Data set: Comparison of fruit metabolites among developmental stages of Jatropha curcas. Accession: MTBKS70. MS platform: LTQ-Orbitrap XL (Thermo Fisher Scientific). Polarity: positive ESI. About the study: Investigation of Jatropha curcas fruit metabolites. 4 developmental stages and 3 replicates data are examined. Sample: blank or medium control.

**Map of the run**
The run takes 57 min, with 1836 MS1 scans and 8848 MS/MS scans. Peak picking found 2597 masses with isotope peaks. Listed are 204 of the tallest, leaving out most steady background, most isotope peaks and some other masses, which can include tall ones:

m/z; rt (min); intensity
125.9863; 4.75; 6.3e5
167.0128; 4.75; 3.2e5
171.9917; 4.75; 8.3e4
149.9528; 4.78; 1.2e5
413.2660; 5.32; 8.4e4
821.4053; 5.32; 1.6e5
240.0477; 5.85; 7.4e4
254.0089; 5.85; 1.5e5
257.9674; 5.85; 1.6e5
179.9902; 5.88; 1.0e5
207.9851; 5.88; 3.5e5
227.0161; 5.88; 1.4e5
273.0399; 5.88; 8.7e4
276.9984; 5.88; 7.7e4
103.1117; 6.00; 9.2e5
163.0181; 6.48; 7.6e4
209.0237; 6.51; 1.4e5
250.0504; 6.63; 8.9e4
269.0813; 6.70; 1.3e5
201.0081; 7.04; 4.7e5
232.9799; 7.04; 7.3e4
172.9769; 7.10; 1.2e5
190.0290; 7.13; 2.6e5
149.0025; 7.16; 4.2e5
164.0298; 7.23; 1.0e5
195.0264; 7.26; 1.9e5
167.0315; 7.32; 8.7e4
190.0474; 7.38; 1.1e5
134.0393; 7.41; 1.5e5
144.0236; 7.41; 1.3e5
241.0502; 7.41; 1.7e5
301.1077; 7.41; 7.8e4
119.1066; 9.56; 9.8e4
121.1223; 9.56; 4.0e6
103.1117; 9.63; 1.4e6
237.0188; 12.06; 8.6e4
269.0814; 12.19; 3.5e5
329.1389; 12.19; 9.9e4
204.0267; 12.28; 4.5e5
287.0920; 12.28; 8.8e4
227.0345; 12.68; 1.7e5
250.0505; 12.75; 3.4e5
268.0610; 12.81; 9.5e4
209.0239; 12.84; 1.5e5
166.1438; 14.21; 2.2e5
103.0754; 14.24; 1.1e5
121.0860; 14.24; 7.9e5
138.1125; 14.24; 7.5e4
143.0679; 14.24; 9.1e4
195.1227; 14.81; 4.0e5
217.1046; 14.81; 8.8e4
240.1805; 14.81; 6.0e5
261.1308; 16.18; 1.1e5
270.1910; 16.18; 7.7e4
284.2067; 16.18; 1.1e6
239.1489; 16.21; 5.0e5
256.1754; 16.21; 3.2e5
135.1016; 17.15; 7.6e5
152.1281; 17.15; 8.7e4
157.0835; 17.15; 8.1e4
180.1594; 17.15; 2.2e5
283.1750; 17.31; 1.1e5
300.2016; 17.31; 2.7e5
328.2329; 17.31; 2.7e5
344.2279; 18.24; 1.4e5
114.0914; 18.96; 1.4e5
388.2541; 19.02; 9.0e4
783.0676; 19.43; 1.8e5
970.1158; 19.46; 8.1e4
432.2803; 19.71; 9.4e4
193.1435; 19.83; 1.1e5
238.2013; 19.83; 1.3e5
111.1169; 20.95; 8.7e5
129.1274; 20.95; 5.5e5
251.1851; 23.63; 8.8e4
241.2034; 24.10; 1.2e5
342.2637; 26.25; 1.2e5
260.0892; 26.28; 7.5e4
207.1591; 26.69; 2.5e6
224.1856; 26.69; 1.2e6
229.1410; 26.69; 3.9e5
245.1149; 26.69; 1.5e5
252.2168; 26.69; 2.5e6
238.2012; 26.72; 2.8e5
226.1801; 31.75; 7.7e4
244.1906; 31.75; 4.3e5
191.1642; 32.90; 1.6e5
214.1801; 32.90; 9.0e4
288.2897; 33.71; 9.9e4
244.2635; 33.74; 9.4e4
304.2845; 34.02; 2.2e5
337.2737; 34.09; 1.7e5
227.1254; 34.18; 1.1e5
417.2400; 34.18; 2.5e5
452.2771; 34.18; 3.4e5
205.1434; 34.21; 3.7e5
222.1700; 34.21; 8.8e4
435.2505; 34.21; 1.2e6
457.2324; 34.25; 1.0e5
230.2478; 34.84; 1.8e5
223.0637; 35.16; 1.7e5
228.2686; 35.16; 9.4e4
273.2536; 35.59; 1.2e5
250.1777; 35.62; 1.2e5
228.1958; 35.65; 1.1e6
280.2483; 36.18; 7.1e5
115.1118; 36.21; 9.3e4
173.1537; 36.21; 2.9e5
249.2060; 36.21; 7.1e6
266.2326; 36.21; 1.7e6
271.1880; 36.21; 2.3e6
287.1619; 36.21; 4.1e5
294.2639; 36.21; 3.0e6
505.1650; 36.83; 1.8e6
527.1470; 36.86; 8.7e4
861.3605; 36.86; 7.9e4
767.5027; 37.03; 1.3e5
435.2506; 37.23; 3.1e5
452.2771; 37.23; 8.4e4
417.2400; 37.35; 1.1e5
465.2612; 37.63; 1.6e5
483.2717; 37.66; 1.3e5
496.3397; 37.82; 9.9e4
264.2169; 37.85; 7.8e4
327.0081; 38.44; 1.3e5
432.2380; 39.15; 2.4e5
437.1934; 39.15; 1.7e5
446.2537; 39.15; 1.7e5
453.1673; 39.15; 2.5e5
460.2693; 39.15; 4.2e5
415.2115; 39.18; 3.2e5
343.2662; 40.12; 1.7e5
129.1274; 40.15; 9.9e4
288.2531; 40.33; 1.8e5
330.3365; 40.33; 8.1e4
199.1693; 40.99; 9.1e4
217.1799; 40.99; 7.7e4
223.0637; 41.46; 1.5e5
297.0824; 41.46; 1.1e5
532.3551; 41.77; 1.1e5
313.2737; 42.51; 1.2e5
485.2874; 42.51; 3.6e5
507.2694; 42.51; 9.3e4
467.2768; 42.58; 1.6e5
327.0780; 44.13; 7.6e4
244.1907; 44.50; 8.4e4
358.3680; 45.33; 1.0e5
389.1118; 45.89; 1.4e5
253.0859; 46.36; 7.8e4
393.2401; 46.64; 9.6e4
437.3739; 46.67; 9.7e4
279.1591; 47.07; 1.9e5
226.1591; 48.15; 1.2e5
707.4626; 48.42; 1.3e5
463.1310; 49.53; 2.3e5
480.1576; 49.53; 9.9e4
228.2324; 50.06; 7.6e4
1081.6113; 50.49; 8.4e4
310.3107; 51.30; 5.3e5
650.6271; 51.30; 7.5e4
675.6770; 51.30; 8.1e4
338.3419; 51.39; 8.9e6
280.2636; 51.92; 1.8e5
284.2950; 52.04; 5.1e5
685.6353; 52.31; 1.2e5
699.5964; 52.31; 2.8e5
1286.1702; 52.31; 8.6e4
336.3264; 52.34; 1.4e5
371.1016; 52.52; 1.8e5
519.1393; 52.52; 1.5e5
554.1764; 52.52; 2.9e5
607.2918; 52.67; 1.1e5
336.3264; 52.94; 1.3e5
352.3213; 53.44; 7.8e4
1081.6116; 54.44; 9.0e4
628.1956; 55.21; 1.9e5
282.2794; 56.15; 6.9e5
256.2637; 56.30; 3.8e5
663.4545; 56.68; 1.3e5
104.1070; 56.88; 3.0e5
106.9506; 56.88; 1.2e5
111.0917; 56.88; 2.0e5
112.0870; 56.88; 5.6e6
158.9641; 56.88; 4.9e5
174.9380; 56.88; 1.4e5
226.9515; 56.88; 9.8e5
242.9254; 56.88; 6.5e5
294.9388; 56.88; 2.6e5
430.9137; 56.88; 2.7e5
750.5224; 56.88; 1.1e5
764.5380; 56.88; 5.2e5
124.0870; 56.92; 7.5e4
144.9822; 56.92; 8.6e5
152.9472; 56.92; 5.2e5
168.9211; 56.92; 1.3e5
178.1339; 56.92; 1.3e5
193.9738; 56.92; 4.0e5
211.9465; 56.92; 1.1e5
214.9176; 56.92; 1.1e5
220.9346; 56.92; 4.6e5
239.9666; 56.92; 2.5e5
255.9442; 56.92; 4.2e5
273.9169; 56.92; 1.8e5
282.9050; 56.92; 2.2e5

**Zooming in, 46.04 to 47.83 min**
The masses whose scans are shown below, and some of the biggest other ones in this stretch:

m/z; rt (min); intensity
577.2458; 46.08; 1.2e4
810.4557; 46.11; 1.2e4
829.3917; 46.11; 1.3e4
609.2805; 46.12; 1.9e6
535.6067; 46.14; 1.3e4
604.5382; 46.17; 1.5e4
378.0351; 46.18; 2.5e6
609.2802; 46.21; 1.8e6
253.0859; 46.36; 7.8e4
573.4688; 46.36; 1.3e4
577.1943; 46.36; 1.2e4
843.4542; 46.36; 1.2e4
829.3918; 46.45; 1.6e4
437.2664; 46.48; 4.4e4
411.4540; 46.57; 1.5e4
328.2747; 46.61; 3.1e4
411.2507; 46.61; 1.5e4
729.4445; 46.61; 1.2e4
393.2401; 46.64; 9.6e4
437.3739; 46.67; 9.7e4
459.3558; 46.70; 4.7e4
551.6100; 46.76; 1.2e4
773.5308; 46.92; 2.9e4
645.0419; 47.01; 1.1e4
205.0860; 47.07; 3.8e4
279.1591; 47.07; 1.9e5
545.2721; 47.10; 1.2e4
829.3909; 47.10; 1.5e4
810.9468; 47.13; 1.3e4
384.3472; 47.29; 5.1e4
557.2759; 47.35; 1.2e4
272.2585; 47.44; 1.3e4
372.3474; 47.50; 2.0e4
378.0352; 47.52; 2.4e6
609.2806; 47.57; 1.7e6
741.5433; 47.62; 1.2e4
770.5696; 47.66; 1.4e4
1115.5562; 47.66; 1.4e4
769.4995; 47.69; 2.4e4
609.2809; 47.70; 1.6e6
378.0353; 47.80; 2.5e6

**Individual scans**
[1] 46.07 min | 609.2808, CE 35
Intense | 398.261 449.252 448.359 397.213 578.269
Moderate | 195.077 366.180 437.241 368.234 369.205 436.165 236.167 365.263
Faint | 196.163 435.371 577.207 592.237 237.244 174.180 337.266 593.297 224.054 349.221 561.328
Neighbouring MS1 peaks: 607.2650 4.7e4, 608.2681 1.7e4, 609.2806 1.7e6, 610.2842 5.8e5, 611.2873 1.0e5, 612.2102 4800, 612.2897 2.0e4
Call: Tentative composition C33H41N2O9+.
Annotated peaks:
  195.077: C9H11N2O3+

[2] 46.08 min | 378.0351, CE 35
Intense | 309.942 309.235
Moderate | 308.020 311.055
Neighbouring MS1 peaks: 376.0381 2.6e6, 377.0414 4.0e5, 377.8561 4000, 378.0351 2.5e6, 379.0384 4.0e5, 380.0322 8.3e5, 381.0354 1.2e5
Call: Reads as inorganic or metal-containing ion. This scan alone may not settle the call.

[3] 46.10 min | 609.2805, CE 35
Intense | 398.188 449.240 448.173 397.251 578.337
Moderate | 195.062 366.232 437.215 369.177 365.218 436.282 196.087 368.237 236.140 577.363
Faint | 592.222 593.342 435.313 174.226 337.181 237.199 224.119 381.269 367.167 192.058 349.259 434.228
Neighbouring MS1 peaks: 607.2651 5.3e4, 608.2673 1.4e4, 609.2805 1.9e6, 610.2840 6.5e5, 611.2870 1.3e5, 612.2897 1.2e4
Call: [M+H]+ of C33H40N2O9; best candidate, uncertain: Reserpine, COC(=O)C1C2CC3c4[nH]c5cc(OC)ccc5c4CCN3CC2CC(OC(=O)c2cc(OC)c(OC)c(OC)c2)C1OC. This scan alone may not settle the call.
Candidates for C33H40N2O9 [M+H]+, with the chance of each:
  Reserpine, COC(=O)C1C2CC3c4[nH]c5cc(OC)ccc5c4CCN3CC2CC(OC(=O)c2cc(OC)c(OC)c(OC)c2)C1OC 52%
  Methoserpidine, COC(=O)C1C2CC3c4[nH]c5ccc(OC)cc5c4CCN3CC2CC(OC(=O)c2cc(OC)c(OC)c(OC)c2)C1OC 7%
  something else 41%
Annotated peaks:
  436.282: C28H38NO3+
  368.237: C27H30N+
  365.218: C17H33O8+
  195.062: C5H11N2O6+

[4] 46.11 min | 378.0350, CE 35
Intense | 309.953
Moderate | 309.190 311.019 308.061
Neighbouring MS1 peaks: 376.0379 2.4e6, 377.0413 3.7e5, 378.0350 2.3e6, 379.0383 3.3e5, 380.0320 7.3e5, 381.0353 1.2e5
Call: Reads as inorganic or metal-containing ion. This scan alone may not settle the call.

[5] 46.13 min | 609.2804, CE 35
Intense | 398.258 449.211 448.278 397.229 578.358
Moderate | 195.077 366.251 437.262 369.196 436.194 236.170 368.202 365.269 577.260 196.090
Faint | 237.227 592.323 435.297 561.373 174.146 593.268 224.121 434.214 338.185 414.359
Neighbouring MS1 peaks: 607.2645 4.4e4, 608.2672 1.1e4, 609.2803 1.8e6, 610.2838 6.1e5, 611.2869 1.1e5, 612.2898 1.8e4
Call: [M+H]+ of C33H40N2O9; best candidate, uncertain: Reserpine, COC(=O)C1C2CC3c4[nH]c5cc(OC)ccc5c4CCN3CC2CC(OC(=O)c2cc(OC)c(OC)c(OC)c2)C1OC. This scan alone may not settle the call.
Candidates for C33H40N2O9 [M+H]+, with the chance of each:
  Reserpine, COC(=O)C1C2CC3c4[nH]c5cc(OC)ccc5c4CCN3CC2CC(OC(=O)c2cc(OC)c(OC)c(OC)c2)C1OC 52%
  Methoserpidine, COC(=O)C1C2CC3c4[nH]c5ccc(OC)cc5c4CCN3CC2CC(OC(=O)c2cc(OC)c(OC)c(OC)c2)C1OC 7%
  something else 41%
Annotated peaks:
  577.260: C32H37N2O8+ loss of CH4O
  436.194: C22H30NO8+
  397.229: C27H29N2O+
  369.196: C25H25N2O+
  368.202: C26H26NO+
  195.077: C9H11N2O3+

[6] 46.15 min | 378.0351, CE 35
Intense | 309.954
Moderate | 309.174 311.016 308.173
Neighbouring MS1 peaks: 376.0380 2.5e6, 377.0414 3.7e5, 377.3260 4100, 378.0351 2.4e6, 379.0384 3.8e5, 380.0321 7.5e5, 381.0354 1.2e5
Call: Reads as inorganic or metal-containing ion. This scan alone may not settle the call.

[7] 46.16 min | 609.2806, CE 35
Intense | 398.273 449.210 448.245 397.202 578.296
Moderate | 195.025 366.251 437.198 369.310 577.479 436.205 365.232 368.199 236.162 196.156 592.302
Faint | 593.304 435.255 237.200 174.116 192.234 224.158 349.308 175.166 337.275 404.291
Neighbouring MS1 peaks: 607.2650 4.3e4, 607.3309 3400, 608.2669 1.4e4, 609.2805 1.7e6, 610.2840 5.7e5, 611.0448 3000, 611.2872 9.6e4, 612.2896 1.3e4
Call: [M+H]+ of C33H40N2O9; best candidate, uncertain: Reserpine, COC(=O)C1C2CC3c4[nH]c5cc(OC)ccc5c4CCN3CC2CC(OC(=O)c2cc(OC)c(OC)c(OC)c2)C1OC. This scan alone may not settle the call.
Candidates for C33H40N2O9 [M+H]+, with the chance of each:
  Reserpine, COC(=O)C1C2CC3c4[nH]c5cc(OC)ccc5c4CCN3CC2CC(OC(=O)c2cc(OC)c(OC)c(OC)c2)C1OC 52%
  Methoserpidine, COC(=O)C1C2CC3c4[nH]c5ccc(OC)cc5c4CCN3CC2CC(OC(=O)c2cc(OC)c(OC)c(OC)c2)C1OC 7%
  something else 41%
Annotated peaks:
  437.198: C26H29O6+
  397.202: C24H29O5+
  368.199: C26H26NO+
  195.025: C4H7N2O7+

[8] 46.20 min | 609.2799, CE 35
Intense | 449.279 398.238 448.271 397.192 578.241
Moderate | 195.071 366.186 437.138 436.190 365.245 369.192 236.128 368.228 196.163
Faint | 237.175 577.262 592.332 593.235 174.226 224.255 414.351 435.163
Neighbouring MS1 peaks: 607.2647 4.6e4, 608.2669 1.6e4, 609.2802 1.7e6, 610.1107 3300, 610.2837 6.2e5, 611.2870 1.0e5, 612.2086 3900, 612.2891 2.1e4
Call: [M+H]+ of C33H40N2O9; best candidate, uncertain: Reserpine, COC(=O)C1C2CC3c4[nH]c5cc(OC)ccc5c4CCN3CC2CC(OC(=O)c2cc(OC)c(OC)c(OC)c2)C1OC. This scan alone may not settle the call.
Candidates for C33H40N2O9 [M+H]+, with the chance of each:
  Reserpine, COC(=O)C1C2CC3c4[nH]c5cc(OC)ccc5c4CCN3CC2CC(OC(=O)c2cc(OC)c(OC)c(OC)c2)C1OC 52%
  Methoserpidine, COC(=O)C1C2CC3c4[nH]c5ccc(OC)cc5c4CCN3CC2CC(OC(=O)c2cc(OC)c(OC)c(OC)c2)C1OC 7%
  something else 41%
Annotated peaks:
  578.241: C32H36NO9+ loss of CH5N
  449.279: C28H37N2O3+
  437.138: C23H21N2O7+
  369.192: C19H29O7+
  366.186: C26H24NO+
  236.128: C13H18NO3+

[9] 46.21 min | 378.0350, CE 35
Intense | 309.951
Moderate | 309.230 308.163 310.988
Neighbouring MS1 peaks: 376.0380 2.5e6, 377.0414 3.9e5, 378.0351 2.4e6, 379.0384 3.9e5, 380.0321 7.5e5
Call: Reads as inorganic or metal-containing ion. This scan alone may not settle the call.

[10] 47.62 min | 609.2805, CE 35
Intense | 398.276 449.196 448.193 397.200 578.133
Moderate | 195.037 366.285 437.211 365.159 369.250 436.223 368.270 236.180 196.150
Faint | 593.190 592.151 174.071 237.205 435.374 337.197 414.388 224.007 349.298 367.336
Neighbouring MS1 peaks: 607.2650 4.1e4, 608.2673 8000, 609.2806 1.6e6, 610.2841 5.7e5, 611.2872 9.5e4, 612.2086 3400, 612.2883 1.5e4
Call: Tentative composition C33H41N2O9+. This scan alone may not settle the call.
Annotated peaks:
  449.196: C27H29O6+

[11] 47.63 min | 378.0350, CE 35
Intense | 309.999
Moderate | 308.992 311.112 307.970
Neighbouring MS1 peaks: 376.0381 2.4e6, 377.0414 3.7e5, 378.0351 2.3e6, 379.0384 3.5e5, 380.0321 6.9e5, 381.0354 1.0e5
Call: Reads as inorganic or metal-containing ion. This scan alone may not settle the call.

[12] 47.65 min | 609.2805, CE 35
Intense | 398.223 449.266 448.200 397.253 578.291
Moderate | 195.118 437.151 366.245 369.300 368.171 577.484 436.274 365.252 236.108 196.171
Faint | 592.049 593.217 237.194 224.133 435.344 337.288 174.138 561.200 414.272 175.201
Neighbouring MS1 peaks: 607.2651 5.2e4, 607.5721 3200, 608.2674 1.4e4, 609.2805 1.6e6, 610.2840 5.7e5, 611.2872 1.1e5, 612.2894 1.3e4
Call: [M+H]+ of C33H40N2O9; best candidate, uncertain: Reserpine, COC(=O)C1C2CC3c4[nH]c5cc(OC)ccc5c4CCN3CC2CC(OC(=O)c2cc(OC)c(OC)c(OC)c2)C1OC. This scan alone may not settle the call.
Candidates for C33H40N2O9 [M+H]+, with the chance of each:
  Reserpine, COC(=O)C1C2CC3c4[nH]c5cc(OC)ccc5c4CCN3CC2CC(OC(=O)c2cc(OC)c(OC)c(OC)c2)C1OC 53%
  Methoserpidine, COC(=O)C1C2CC3c4[nH]c5ccc(OC)cc5c4CCN3CC2CC(OC(=O)c2cc(OC)c(OC)c(OC)c2)C1OC 7%
  something else 40%
Annotated peaks:
  437.151: C20H25N2O9+
  368.171: C18H26NO7+
  366.245: C24H32NO2+
  237.194: C14H25N2O+
  236.108: C16H14NO+
  196.171: C12H22NO+
  195.118: C15H15+

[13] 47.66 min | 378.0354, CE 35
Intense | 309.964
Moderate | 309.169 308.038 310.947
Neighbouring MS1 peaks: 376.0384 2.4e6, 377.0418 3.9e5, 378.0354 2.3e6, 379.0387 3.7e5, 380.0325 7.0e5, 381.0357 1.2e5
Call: Reads as inorganic or metal-containing ion.

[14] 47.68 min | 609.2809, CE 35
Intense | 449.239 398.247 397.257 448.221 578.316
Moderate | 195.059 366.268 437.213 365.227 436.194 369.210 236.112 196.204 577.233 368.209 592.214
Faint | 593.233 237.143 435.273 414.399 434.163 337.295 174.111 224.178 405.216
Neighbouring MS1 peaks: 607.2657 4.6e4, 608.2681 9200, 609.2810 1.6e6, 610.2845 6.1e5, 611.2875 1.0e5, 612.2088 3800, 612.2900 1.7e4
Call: [M+H]+ of C33H40N2O9; best candidate, uncertain: Reserpine, COC(=O)C1C2CC3c4[nH]c5cc(OC)ccc5c4CCN3CC2CC(OC(=O)c2cc(OC)c(OC)c(OC)c2)C1OC. This scan alone may not settle the call.
Candidates for C33H40N2O9 [M+H]+, with the chance of each:
  Reserpine, COC(=O)C1C2CC3c4[nH]c5cc(OC)ccc5c4CCN3CC2CC(OC(=O)c2cc(OC)c(OC)c(OC)c2)C1OC 52%
  Methoserpidine, COC(=O)C1C2CC3c4[nH]c5ccc(OC)cc5c4CCN3CC2CC(OC(=O)c2cc(OC)c(OC)c(OC)c2)C1OC 6%
  something else 42%
Annotated peaks:
  437.213: C30H29O3+
  436.194: C22H30NO8+
  398.247: C28H32NO+
  236.112: C9H18NO6+
  195.059: C5H11N2O6+

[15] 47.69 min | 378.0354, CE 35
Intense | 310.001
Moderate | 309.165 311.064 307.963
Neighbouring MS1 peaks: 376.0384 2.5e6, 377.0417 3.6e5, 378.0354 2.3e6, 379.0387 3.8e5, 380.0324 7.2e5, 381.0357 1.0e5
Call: Reads as inorganic or metal-containing ion. This scan alone may not settle the call.

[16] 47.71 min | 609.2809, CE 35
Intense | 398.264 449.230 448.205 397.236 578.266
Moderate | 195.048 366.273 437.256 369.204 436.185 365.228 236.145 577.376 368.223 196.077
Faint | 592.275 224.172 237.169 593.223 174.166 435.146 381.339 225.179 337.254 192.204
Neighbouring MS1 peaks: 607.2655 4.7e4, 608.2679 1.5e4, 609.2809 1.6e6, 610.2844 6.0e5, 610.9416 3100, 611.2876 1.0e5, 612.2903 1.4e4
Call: Tentative composition C33H41N2O9+. This scan alone may not settle the call.
Annotated peaks:
  368.223: C23H30NO3+
  236.145: C17H18N+
  196.077: C13H10NO+

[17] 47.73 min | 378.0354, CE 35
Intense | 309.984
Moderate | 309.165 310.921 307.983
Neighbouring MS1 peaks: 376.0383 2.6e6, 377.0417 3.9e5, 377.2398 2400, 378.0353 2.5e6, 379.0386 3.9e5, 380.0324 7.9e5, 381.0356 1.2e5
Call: Reads as inorganic or metal-containing ion.

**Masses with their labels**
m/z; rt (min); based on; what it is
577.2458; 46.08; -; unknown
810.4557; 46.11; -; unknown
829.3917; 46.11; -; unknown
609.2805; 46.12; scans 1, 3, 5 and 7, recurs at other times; tentatively Reserpine, C33H40N2O9 [M+H]+, often an added standard (perhaps background, or a peak's tail)
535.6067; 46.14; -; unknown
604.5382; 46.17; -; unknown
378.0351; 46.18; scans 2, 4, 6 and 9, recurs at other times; probably an inorganic or metal-containing ion (perhaps background, or a peak's tail)
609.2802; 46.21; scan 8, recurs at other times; tentatively Reserpine, C33H40N2O9 [M+H]+, often an added standard (perhaps background, or a peak's tail)
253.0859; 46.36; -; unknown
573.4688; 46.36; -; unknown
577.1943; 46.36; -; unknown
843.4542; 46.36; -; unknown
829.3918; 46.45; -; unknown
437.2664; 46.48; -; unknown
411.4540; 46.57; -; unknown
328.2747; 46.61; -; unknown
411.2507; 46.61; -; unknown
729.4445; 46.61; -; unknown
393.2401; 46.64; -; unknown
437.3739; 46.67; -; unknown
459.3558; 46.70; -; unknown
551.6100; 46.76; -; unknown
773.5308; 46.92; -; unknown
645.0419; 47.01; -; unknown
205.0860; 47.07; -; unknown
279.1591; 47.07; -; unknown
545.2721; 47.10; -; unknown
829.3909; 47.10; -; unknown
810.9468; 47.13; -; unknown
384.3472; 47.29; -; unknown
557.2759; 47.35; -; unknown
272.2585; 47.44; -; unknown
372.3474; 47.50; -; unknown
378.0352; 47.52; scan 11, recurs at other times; probably an inorganic or metal-containing ion (perhaps background, or a peak's tail)
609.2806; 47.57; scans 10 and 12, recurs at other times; tentatively Reserpine, C33H40N2O9 [M+H]+, often an added standard (perhaps background, or a peak's tail)
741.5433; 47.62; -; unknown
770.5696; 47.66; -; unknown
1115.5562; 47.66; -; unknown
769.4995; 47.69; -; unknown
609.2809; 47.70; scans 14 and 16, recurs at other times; tentatively Reserpine, C33H40N2O9 [M+H]+, often an added standard (perhaps background, or a peak's tail)
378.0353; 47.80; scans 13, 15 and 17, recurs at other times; probably an inorganic or metal-containing ion (perhaps background, or a peak's tail)